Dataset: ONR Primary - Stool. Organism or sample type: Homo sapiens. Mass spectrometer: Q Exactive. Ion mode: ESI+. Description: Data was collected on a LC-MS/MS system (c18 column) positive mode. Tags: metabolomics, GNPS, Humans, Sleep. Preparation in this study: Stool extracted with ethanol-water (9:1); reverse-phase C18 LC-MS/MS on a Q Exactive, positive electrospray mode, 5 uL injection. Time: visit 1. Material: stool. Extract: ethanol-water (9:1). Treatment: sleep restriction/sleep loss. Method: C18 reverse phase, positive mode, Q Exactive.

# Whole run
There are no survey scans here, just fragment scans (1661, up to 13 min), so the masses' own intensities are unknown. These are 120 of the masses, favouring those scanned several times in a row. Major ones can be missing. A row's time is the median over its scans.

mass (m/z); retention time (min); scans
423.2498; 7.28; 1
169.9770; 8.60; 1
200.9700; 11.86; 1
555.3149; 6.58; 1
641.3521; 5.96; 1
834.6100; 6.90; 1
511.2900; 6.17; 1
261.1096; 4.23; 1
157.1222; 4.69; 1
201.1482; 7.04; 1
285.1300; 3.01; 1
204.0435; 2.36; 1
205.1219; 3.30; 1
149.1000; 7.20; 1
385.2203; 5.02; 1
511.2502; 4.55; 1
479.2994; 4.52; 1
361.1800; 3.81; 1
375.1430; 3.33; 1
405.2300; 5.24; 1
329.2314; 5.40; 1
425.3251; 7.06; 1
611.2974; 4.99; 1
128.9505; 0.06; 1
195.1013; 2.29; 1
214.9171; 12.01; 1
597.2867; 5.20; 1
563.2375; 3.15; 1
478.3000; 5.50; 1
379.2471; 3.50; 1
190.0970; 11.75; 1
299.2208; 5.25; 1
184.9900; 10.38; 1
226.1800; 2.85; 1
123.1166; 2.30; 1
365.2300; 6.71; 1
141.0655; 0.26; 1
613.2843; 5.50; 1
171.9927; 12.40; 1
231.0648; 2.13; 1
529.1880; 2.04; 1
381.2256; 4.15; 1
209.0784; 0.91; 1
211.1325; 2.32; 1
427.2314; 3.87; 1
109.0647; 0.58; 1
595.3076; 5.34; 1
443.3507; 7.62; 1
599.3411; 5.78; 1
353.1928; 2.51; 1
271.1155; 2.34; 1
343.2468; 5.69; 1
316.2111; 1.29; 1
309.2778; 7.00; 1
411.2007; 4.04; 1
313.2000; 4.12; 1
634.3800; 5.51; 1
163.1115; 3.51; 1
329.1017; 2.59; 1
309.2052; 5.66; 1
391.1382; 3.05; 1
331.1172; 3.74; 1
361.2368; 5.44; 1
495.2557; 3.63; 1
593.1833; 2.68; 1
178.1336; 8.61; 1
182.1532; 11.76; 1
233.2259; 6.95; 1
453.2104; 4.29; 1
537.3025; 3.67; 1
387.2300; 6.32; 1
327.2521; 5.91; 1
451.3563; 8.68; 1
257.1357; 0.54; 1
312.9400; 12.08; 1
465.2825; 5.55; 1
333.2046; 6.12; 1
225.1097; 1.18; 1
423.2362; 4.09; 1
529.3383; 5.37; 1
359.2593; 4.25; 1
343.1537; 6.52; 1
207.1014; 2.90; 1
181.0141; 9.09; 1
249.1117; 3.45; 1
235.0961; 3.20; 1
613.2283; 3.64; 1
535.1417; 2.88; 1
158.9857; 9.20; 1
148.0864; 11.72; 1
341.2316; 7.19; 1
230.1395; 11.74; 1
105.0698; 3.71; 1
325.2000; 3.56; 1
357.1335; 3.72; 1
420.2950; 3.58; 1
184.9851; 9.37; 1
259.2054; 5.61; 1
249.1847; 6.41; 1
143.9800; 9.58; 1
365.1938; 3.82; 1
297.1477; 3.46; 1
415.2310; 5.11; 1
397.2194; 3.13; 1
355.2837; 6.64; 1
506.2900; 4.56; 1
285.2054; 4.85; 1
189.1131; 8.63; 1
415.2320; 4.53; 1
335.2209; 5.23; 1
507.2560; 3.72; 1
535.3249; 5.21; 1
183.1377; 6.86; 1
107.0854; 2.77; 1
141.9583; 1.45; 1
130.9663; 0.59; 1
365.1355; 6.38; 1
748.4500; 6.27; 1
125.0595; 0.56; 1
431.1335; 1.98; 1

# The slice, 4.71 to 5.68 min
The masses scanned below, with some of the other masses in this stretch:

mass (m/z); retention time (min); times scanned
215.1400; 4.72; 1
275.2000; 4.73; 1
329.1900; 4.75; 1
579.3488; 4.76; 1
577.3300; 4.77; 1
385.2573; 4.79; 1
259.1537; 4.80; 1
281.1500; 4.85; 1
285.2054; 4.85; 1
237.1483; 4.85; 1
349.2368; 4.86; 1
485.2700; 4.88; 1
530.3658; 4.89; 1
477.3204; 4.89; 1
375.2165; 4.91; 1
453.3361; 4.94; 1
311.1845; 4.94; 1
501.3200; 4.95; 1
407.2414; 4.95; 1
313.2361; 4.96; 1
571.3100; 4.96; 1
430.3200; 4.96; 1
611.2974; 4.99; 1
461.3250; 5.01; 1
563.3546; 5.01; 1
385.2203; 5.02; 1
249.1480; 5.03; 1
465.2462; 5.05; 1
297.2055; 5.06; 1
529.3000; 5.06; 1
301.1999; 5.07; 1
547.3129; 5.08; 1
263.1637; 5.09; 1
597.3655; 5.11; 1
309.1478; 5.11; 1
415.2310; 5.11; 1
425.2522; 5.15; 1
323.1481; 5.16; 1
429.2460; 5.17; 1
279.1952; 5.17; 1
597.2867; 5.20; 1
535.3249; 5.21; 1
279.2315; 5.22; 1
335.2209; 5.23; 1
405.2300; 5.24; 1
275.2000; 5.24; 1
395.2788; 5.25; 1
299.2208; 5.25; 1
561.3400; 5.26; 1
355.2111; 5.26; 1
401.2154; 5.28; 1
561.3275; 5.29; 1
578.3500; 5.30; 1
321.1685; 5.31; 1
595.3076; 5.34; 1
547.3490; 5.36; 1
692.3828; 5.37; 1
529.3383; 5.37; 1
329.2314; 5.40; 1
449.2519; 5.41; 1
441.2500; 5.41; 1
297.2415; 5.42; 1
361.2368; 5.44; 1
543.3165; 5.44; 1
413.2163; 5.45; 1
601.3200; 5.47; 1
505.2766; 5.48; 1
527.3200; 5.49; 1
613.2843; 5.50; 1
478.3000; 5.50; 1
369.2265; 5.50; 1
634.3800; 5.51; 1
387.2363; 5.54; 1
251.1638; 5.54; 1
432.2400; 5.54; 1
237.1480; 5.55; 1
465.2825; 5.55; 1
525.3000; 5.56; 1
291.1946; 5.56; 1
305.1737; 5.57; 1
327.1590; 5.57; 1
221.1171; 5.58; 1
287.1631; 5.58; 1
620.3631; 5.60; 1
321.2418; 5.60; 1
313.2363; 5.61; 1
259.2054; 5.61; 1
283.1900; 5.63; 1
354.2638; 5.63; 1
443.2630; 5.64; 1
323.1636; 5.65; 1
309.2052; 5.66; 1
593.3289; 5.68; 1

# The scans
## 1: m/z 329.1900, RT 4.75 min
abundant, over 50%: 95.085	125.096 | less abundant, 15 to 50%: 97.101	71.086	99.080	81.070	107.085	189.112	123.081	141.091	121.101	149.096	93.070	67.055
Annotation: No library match. Tentative formulas, best first: C24H25O+ 0.28. Fragments with one fitting formula: 149.096 C10H13O+, 141.091 C8H13O2+, 107.085 C8H11+, 99.080 C6H11O+, 97.101 C7H13+, 95.085 C7H11+, 93.070 C7H9+, 81.070 C6H9+, 71.086 C5H11+, 67.055 C5H7+.

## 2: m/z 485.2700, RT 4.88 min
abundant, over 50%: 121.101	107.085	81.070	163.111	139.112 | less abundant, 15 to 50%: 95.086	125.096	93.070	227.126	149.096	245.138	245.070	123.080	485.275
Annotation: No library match. No formula scored well. Fragments with one fitting formula: 149.096 C10H13O+, 139.112 C9H15O+, 107.085 C8H11+, 95.086 C7H11+, 93.070 C7H9+, 81.070 C6H9+.

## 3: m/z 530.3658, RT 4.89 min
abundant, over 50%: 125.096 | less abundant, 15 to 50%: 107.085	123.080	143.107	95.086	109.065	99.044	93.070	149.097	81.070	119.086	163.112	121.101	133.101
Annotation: Best ion formula, uncertain: C28H52NO8+. A better scan would help confirm this.
Peak formulas, by exact mass: 163.112 C11H15O+; 149.097 C10H13O+; 143.107 C8H15O2+; 119.086 C9H11+; 109.065 C7H9O+; 107.085 C8H11+; 99.044 C5H7O2+; 95.086 C7H11+; 93.070 C7H9+; 81.070 C6H9+

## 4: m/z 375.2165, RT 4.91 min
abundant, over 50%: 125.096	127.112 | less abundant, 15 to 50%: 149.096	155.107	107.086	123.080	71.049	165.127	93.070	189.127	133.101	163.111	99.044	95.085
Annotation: Composition C22H31O5+; not identified further. Another ion of the same compound would help confirm this.
Peak formulas, by exact mass: 189.127 C13H17O+; 165.127 C11H17O+; 163.111 C11H15O+; 155.107 C9H15O2+; 149.096 C10H13O+; 127.112 C8H15O+; 107.086 C8H11+; 99.044 C5H7O2+; 95.085 C7H11+; 93.070 C7H9+; 71.049 C4H7O+

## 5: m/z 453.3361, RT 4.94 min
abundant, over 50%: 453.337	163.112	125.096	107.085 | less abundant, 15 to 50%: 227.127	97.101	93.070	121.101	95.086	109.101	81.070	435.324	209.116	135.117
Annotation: Best ion formula, uncertain: C30H45O3+.
Peak formulas, by exact mass: 453.337 C30H45O3+ precursor; 209.116 C12H17O3+; 163.112 C11H15O+; 135.117 C10H15+; 109.101 C8H13+; 107.085 C8H11+; 97.101 C7H13+; 95.086 C7H11+; 93.070 C7H9+; 81.070 C6H9+

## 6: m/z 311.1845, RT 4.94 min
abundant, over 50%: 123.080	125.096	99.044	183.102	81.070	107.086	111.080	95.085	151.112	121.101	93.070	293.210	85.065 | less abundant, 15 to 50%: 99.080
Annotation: Composition C17H27O5+; not identified further.
Peak formulas, by exact mass: 183.102 C10H15O3+; 151.112 C10H15O+; 111.080 C7H11O+; 107.086 C8H11+; 99.080 C6H11O+; 99.044 C5H7O2+; 95.085 C7H11+; 93.070 C7H9+; 85.065 C5H9O+; 81.070 C6H9+

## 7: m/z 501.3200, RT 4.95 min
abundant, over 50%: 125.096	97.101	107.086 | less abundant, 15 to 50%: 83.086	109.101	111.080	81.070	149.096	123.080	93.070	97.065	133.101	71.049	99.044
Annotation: Best ion formula, uncertain: C30H45O6+.
Peak formulas, by exact mass: 149.096 C10H13O+; 111.080 C7H11O+; 109.101 C8H13+; 107.086 C8H11+; 99.044 C5H7O2+; 97.101 C7H13+; 97.065 C6H9O+; 93.070 C7H9+; 83.086 C6H11+; 81.070 C6H9+; 71.049 C4H7O+

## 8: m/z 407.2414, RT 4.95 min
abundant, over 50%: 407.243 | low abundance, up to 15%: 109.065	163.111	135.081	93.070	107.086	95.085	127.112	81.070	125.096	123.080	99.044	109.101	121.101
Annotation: Ion C23H35O6+; neutral C23H34O6, RDBE 7; structure open.
Peak formulas, by exact mass: 407.243 C23H35O6+ precursor; 163.111 C11H15O+; 127.112 C8H15O+; 109.101 C8H13+; 109.065 C7H9O+; 107.086 C8H11+; 99.044 C5H7O2+; 95.085 C7H11+; 93.070 C7H9+; 81.070 C6H9+

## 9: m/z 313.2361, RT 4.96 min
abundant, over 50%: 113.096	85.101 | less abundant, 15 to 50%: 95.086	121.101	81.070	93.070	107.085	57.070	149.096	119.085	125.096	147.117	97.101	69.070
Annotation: Composition C18H33O4+; not identified further.
Peak formulas, by exact mass: 149.096 C10H13O+; 147.117 C11H15+; 119.085 C9H11+; 113.096 C7H13O+; 107.085 C8H11+; 97.101 C7H13+; 95.086 C7H11+; 93.070 C7H9+; 85.101 C6H13+; 81.070 C6H9+; 69.070 C5H9+; 57.070 C4H9+

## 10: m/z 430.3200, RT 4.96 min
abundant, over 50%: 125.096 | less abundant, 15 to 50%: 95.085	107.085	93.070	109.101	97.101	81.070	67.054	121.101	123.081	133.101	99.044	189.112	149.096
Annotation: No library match. No formula scored well. Fragments with one fitting formula: 149.096 C10H13O+, 109.101 C8H13+, 107.085 C8H11+, 99.044 C5H7O2+, 97.101 C7H13+, 95.085 C7H11+, 93.070 C7H9+, 81.070 C6H9+, 67.054 C5H7+.

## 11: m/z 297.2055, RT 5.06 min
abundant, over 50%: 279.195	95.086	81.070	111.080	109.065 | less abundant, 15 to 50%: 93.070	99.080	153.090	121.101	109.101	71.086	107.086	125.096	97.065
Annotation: Likely formula C17H28O4 ([M+H]+, ion C17H29O4+).
Peak formulas, by exact mass: 279.195 C17H27O3+; 153.090 C9H13O2+; 111.080 C7H11O+; 109.101 C8H13+; 109.065 C7H9O+; 107.086 C8H11+; 99.080 C6H11O+; 97.065 C6H9O+; 95.086 C7H11+; 93.070 C7H9+; 81.070 C6H9+; 71.086 C5H11+

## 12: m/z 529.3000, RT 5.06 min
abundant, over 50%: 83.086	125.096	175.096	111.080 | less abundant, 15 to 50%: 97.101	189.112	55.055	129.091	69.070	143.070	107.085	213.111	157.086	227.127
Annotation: Best ion formula, uncertain: C27H45O10+. Another ion of the same compound would help confirm this.
Peak formulas, by exact mass: 227.127 C12H19O4+; 213.111 C11H17O4+; 189.112 C9H17O4+; 175.096 C8H15O4+; 157.086 C8H13O3+; 143.070 C7H11O3+; 129.091 C7H13O2+; 111.080 C7H11O+; 107.085 C8H11+; 97.101 C7H13+; 83.086 C6H11+; 69.070 C5H9+; 55.055 C4H7+

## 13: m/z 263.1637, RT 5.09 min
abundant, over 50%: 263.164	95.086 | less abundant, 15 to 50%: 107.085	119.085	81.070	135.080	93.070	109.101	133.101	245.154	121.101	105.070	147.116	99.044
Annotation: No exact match. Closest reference: FA 18:3;O2 ([M+H-H2O]+ 293.2111), shifted by -30.0470 (-C2H6). That gives C16H23O3+. The link is tentative.
Peak formulas, by exact mass: 263.164 C16H23O3+ precursor; 245.154 C16H21O2+; 147.116 C11H15+; 119.085 C9H11+; 109.101 C8H13+; 107.085 C8H11+; 105.070 C8H9+; 95.086 C7H11+; 93.070 C7H9+; 81.070 C6H9+

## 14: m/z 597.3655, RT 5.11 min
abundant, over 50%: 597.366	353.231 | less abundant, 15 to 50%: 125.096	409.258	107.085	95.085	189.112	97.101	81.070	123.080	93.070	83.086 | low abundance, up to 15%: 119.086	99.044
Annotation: Best ion formula, uncertain: C33H49N4O6+. A better scan would help confirm this.
Peak formulas, by exact mass: 597.366 C33H49N4O6+ precursor; 353.231 C20H33O5+; 189.112 C9H17O4+; 119.086 C9H11+; 107.085 C8H11+; 99.044 C5H7O2+; 97.101 C7H13+; 95.085 C7H11+; 93.070 C7H9+; 83.086 C6H11+; 81.070 C6H9+
Ranked candidates for C33H48N4O6 [M+H]+: Stercobilinogen, CCC1C(=O)NC(Cc2[nH]c(Cc3[nH]c(CC4NC(=O)C(C)C4CC)c(C)c3CCC(=O)O)c(CCC(=O)O)c2C)C1C, p=0.38; none of these, p=0.62

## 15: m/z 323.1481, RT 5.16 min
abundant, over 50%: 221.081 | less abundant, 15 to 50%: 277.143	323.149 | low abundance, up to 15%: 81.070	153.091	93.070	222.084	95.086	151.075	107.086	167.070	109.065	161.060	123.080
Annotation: Likely formula C17H22O6 ([M+H]+, ion C17H23O6+).
Peak formulas, by exact mass: 323.149 C17H23O6+ precursor; 277.143 C16H21O4+; 221.081 C12H13O4+; 167.070 C9H11O3+; 161.060 C10H9O2+; 153.091 C9H13O2+; 151.075 C9H11O2+; 109.065 C7H9O+; 107.086 C8H11+; 95.086 C7H11+; 93.070 C7H9+; 81.070 C6H9+

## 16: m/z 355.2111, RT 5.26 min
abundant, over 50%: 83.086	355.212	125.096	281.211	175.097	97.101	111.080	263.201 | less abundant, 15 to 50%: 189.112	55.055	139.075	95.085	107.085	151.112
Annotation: Best ion formula, uncertain: C19H31O6+.
Peak formulas, by exact mass: 355.212 C19H31O6+ precursor; 281.211 C17H29O3+; 263.201 C17H27O2+; 189.112 C9H17O4+; 175.097 C8H15O4+; 151.112 C10H15O+; 139.075 C8H11O2+; 111.080 C7H11O+; 107.085 C8H11+; 97.101 C7H13+; 95.085 C7H11+; 83.086 C6H11+; 55.055 C4H7+

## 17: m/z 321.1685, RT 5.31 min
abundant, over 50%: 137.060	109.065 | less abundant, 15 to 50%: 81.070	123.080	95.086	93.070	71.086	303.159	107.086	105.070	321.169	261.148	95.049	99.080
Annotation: Composition C18H25O5+; not identified further.
Peak formulas, by exact mass: 321.169 C18H25O5+ precursor; 303.159 C18H23O4+; 261.148 C16H21O3+; 137.060 C8H9O2+; 109.065 C7H9O+; 107.086 C8H11+; 105.070 C8H9+; 99.080 C6H11O+; 95.086 C7H11+; 95.049 C6H7O+; 93.070 C7H9+; 81.070 C6H9+; 71.086 C5H11+

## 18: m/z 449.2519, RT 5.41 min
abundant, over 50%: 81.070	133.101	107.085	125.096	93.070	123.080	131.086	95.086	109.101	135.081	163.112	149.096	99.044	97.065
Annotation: Best formula C25H36O7 as [M+H]+; not identified further.
Peak formulas, by exact mass: 163.112 C11H15O+; 149.096 C10H13O+; 131.086 C10H11+; 109.101 C8H13+; 107.085 C8H11+; 99.044 C5H7O2+; 97.065 C6H9O+; 95.086 C7H11+; 93.070 C7H9+; 81.070 C6H9+

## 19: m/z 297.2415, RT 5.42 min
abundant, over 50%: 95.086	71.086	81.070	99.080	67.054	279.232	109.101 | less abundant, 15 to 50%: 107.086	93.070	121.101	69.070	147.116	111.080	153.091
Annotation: Composition C18H33O3+; not identified further.
Peak formulas, by exact mass: 279.232 C18H31O2+; 153.091 C9H13O2+; 147.116 C11H15+; 111.080 C7H11O+; 109.101 C8H13+; 107.086 C8H11+; 99.080 C6H11O+; 95.086 C7H11+; 93.070 C7H9+; 81.070 C6H9+; 71.086 C5H11+; 69.070 C5H9+; 67.054 C5H7+

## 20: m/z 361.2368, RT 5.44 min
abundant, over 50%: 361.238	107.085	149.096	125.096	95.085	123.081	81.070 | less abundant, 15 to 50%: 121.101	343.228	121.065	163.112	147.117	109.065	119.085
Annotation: Composition C22H33O4+; not identified further.
Peak formulas, by exact mass: 361.238 C22H33O4+ precursor; 163.112 C11H15O+; 149.096 C10H13O+; 147.117 C11H15+; 121.065 C8H9O+; 119.085 C9H11+; 109.065 C7H9O+; 107.085 C8H11+; 95.085 C7H11+; 81.070 C6H9+

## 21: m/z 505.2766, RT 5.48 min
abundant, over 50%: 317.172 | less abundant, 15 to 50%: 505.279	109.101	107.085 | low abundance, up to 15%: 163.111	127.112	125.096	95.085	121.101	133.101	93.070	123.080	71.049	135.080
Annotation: Likely formula C26H42O8 ([M+Na]+, ion C26H42NaO8+).
Peak formulas, by exact mass: 505.279 C26H42NaO8+ precursor; 317.172 C17H26NaO4+; 163.111 C11H15O+; 127.112 C8H15O+; 109.101 C8H13+; 107.085 C8H11+; 95.085 C7H11+; 93.070 C7H9+; 71.049 C4H7O+

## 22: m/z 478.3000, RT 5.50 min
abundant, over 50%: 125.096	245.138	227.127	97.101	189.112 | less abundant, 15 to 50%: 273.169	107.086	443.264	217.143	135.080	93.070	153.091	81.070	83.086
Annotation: Likely formula C23H40O9 ([M+NH4]+, ion C23H44NO9+).
Peak formulas, by exact mass: 443.264 C23H39O8+; 273.169 C14H25O5+; 245.138 C12H21O5+; 227.127 C12H19O4+; 217.143 C11H21O4+; 189.112 C9H17O4+; 153.091 C9H13O2+; 107.086 C8H11+; 97.101 C7H13+; 93.070 C7H9+; 83.086 C6H11+; 81.070 C6H9+
Ranked candidates for C23H40O9 [M+NH4]+: CCOC(=O)CCCCCCCC(=O)OCC(O)COC(=O)CCCCCCCC(=O)O (in silico), p=0.08; CCOC(=O)CCCCCCCC(=O)OCC(CO)OC(=O)CCCCCCCC(=O)O (in silico), p=0.06; CCOC(=O)CCCCCCCC(=O)OC(CO)COC(=O)CCCCCCCC(=O)O (in silico), p=0.03; none of these, p=0.83

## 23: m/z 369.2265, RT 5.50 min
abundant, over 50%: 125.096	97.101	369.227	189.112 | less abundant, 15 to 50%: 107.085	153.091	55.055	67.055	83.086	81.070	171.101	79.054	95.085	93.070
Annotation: Composition C20H33O6+; not identified further.
Peak formulas, by exact mass: 369.227 C20H33O6+ precursor; 189.112 C9H17O4+; 171.101 C9H15O3+; 153.091 C9H13O2+; 107.085 C8H11+; 97.101 C7H13+; 95.085 C7H11+; 93.070 C7H9+; 83.086 C6H11+; 81.070 C6H9+; 79.054 C6H7+; 67.055 C5H7+; 55.055 C4H7+

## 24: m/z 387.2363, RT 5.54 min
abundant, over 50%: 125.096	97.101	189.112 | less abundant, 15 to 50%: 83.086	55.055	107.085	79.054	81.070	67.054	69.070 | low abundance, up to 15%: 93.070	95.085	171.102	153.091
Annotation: Composition C20H35O7+; not identified further.
Peak formulas, by exact mass: 189.112 C9H17O4+; 171.102 C9H15O3+; 153.091 C9H13O2+; 107.085 C8H11+; 97.101 C7H13+; 95.085 C7H11+; 93.070 C7H9+; 83.086 C6H11+; 81.070 C6H9+; 79.054 C6H7+; 69.070 C5H9+; 67.054 C5H7+; 55.055 C4H7+

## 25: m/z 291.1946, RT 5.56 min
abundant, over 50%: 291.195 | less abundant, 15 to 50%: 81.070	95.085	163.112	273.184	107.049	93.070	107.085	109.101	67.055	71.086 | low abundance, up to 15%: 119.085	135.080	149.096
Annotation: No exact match. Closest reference: FA 18:4 ([M+H]+ 277.2162), shifted by +13.9793 (+O -H2). Likely C18H26O3, observed as [M+H]+. Suggests CH2 oxidized to a carbonyl. The scaffold is a hypothesis.
Peak formulas, by exact mass: 291.195 C18H27O3+ precursor; 273.184 C18H25O2+; 163.112 C11H15O+; 149.096 C10H13O+; 119.085 C9H11+; 109.101 C8H13+; 107.085 C8H11+; 107.049 C7H7O+; 95.085 C7H11+; 93.070 C7H9+; 81.070 C6H9+; 71.086 C5H11+; 67.055 C5H7+

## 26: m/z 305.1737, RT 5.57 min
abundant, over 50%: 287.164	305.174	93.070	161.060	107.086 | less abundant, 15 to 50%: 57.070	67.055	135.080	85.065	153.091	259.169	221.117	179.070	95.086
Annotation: Best ion formula, uncertain: C18H25O4+.
Peak formulas, by exact mass: 305.174 C18H25O4+ precursor; 287.164 C18H23O3+; 259.169 C17H23O2+; 221.117 C13H17O3+; 179.070 C10H11O3+; 161.060 C10H9O2+; 153.091 C9H13O2+; 107.086 C8H11+; 95.086 C7H11+; 93.070 C7H9+; 85.065 C5H9O+; 67.055 C5H7+; 57.070 C4H9+

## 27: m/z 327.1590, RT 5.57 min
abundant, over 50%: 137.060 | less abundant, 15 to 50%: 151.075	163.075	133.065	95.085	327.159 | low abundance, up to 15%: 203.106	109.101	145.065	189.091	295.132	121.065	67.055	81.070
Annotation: Composition C20H23O4+; not identified further.
Peak formulas, by exact mass: 327.159 C20H23O4+ precursor; 203.106 C13H15O2+; 189.091 C12H13O2+; 163.075 C10H11O2+; 151.075 C9H11O2+; 145.065 C10H9O+; 137.060 C8H9O2+; 133.065 C9H9O+; 121.065 C8H9O+; 109.101 C8H13+; 95.085 C7H11+; 81.070 C6H9+; 67.055 C5H7+

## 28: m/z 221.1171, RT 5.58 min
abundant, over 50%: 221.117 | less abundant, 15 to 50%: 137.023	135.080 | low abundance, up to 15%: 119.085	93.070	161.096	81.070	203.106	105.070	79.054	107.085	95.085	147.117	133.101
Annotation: Composition C13H17O3+; not identified further.
Peak formulas, by exact mass: 221.117 C13H17O3+ precursor; 203.106 C13H15O2+; 161.096 C11H13O+; 147.117 C11H15+; 137.023 C7H5O3+; 119.085 C9H11+; 107.085 C8H11+; 105.070 C8H9+; 95.085 C7H11+; 93.070 C7H9+; 81.070 C6H9+; 79.054 C6H7+

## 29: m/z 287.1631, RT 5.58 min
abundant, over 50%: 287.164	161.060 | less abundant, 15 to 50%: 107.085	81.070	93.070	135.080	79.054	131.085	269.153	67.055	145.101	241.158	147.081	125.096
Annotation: Composition C18H23O3+; not identified further.
Peak formulas, by exact mass: 287.164 C18H23O3+ precursor; 269.153 C18H21O2+; 241.158 C17H21O+; 161.060 C10H9O2+; 147.081 C10H11O+; 145.101 C11H13+; 131.085 C10H11+; 107.085 C8H11+; 93.070 C7H9+; 81.070 C6H9+; 79.054 C6H7+; 67.055 C5H7+

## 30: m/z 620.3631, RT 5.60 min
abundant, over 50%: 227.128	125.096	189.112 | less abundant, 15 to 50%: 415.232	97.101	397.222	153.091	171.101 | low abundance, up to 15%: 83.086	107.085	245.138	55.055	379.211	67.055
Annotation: Best ion formula, uncertain: C30H54NO12+.
Peak formulas, by exact mass: 415.232 C21H35O8+; 397.222 C21H33O7+; 245.138 C12H21O5+; 227.128 C12H19O4+; 189.112 C9H17O4+; 171.101 C9H15O3+; 153.091 C9H13O2+; 107.085 C8H11+; 97.101 C7H13+; 83.086 C6H11+; 67.055 C5H7+; 55.055 C4H7+

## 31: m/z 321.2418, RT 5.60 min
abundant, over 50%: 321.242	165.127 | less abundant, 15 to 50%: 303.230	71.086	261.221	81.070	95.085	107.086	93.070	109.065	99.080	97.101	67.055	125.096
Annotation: Composition C20H33O3+; not identified further.
Peak formulas, by exact mass: 321.242 C20H33O3+ precursor; 261.221 C18H29O+; 165.127 C11H17O+; 109.065 C7H9O+; 107.086 C8H11+; 99.080 C6H11O+; 97.101 C7H13+; 95.085 C7H11+; 93.070 C7H9+; 81.070 C6H9+; 71.086 C5H11+; 67.055 C5H7+

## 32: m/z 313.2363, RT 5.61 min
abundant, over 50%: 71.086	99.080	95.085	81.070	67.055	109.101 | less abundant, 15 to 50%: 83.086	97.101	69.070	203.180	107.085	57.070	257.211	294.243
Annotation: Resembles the [M+H-H2O]+ spectrum of MG 16:1 (m/z 311.2581); the precursor differs by +O -CH2. Ion formula C18H33O4+. The formula is firmer than the structure.
Peak formulas, by exact mass: 109.101 C8H13+; 107.085 C8H11+; 99.080 C6H11O+; 97.101 C7H13+; 95.085 C7H11+; 83.086 C6H11+; 81.070 C6H9+; 71.086 C5H11+; 69.070 C5H9+; 67.055 C5H7+; 57.070 C4H9+

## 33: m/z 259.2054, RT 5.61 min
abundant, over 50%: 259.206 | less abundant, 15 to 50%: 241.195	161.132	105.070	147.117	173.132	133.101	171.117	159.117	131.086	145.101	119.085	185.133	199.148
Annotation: Composition C18H27O+; not identified further.
Peak formulas, by exact mass: 259.206 C18H27O+ precursor; 241.195 C18H25+; 199.148 C15H19+; 185.133 C14H17+; 173.132 C13H17+; 171.117 C13H15+; 161.132 C12H17+; 159.117 C12H15+; 147.117 C11H15+; 145.101 C11H13+; 131.086 C10H11+; 119.085 C9H11+; 105.070 C8H9+

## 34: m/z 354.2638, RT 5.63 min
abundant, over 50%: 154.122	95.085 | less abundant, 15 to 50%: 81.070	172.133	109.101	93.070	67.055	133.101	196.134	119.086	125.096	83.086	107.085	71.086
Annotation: Best ion formula, uncertain: C20H36NO4+. Another ion of the same compound would help confirm this.
Peak formulas, by exact mass: 196.134 C11H18NO2+; 172.133 C9H18NO2+; 154.122 C9H16NO+; 119.086 C9H11+; 109.101 C8H13+; 107.085 C8H11+; 95.085 C7H11+; 93.070 C7H9+; 83.086 C6H11+; 81.070 C6H9+; 71.086 C5H11+; 67.055 C5H7+

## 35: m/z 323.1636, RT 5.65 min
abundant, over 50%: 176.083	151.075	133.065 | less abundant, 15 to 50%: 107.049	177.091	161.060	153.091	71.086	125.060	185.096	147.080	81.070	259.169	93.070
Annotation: Formula only (level 4): ion C21H23O3+; adduct uncertain.
Peak formulas, by exact mass: 185.096 C13H13O+; 177.091 C11H13O2+; 176.083 C11H12O2+•; 161.060 C10H9O2+; 153.091 C9H13O2+; 151.075 C9H11O2+; 147.080 C10H11O+; 133.065 C9H9O+; 125.060 C7H9O2+; 107.049 C7H7O+; 93.070 C7H9+; 81.070 C6H9+; 71.086 C5H11+

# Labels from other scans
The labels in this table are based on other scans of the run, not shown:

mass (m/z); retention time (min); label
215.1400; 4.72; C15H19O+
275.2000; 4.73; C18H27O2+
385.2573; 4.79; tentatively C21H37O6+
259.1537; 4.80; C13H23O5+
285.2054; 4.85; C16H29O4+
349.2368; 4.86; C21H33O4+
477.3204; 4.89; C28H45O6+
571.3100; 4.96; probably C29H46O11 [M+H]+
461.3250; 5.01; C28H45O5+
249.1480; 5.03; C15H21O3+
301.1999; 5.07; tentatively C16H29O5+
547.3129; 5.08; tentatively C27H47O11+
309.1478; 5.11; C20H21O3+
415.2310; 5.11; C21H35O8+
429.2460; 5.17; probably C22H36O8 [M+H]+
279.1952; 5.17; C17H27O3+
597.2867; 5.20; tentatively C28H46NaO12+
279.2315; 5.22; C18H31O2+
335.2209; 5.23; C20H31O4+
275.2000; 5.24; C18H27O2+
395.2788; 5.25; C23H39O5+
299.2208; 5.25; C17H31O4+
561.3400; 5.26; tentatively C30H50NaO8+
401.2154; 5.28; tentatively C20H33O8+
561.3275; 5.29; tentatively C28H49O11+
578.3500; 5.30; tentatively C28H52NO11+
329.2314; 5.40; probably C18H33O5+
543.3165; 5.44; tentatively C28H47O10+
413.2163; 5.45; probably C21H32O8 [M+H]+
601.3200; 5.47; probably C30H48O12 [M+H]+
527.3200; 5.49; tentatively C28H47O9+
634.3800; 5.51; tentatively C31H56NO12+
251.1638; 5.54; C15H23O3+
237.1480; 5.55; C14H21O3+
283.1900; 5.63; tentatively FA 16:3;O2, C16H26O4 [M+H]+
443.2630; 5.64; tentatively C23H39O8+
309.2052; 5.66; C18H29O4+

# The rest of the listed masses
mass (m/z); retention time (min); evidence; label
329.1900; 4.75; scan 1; unassigned
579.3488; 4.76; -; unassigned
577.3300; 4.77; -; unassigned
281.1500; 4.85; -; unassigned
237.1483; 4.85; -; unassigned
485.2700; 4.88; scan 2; unassigned
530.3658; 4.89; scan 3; tentatively C28H52NO8+
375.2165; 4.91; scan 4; probably C22H31O5+
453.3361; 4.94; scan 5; tentatively C30H45O3+
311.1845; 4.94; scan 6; C17H27O5+
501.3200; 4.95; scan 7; tentatively C30H45O6+
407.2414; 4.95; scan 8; C23H35O6+
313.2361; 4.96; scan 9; C18H33O4+
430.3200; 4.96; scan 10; unassigned
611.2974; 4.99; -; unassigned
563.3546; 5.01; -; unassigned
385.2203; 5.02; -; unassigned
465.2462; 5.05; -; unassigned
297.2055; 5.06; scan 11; probably C17H28O4 [M+H]+
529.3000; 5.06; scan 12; tentatively C27H45O10+
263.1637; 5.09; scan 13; C16H23O3+
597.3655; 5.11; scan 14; tentatively C33H49N4O6+
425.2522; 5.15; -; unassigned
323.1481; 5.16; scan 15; probably C17H22O6 [M+H]+
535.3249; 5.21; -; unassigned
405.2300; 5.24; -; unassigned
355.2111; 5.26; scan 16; tentatively C19H31O6+
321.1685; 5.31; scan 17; C18H25O5+
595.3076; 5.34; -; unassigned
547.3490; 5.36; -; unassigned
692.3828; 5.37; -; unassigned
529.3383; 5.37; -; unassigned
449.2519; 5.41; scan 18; probably C25H36O7 [M+H]+
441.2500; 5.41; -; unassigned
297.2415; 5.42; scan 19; C18H33O3+
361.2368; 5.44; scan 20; C22H33O4+
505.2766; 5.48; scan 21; probably C26H42O8 [M+Na]+
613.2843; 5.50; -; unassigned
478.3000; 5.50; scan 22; probably C23H40O9 [M+NH4]+
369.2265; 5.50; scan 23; C20H33O6+
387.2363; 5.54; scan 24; C20H35O7+
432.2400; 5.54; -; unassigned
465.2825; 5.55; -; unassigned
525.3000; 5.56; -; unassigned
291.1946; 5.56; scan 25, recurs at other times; probably C18H26O3 [M+H]+ (perhaps background, or a peak's tail)
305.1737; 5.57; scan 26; tentatively C18H25O4+
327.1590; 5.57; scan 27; C20H23O4+
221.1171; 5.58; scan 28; C13H17O3+
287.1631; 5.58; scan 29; C18H23O3+
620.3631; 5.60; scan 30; tentatively C30H54NO12+
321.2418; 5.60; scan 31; C20H33O3+
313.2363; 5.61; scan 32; C18H33O4+
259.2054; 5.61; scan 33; C18H27O+
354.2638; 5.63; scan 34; tentatively C20H36NO4+
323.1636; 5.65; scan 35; C21H23O3+
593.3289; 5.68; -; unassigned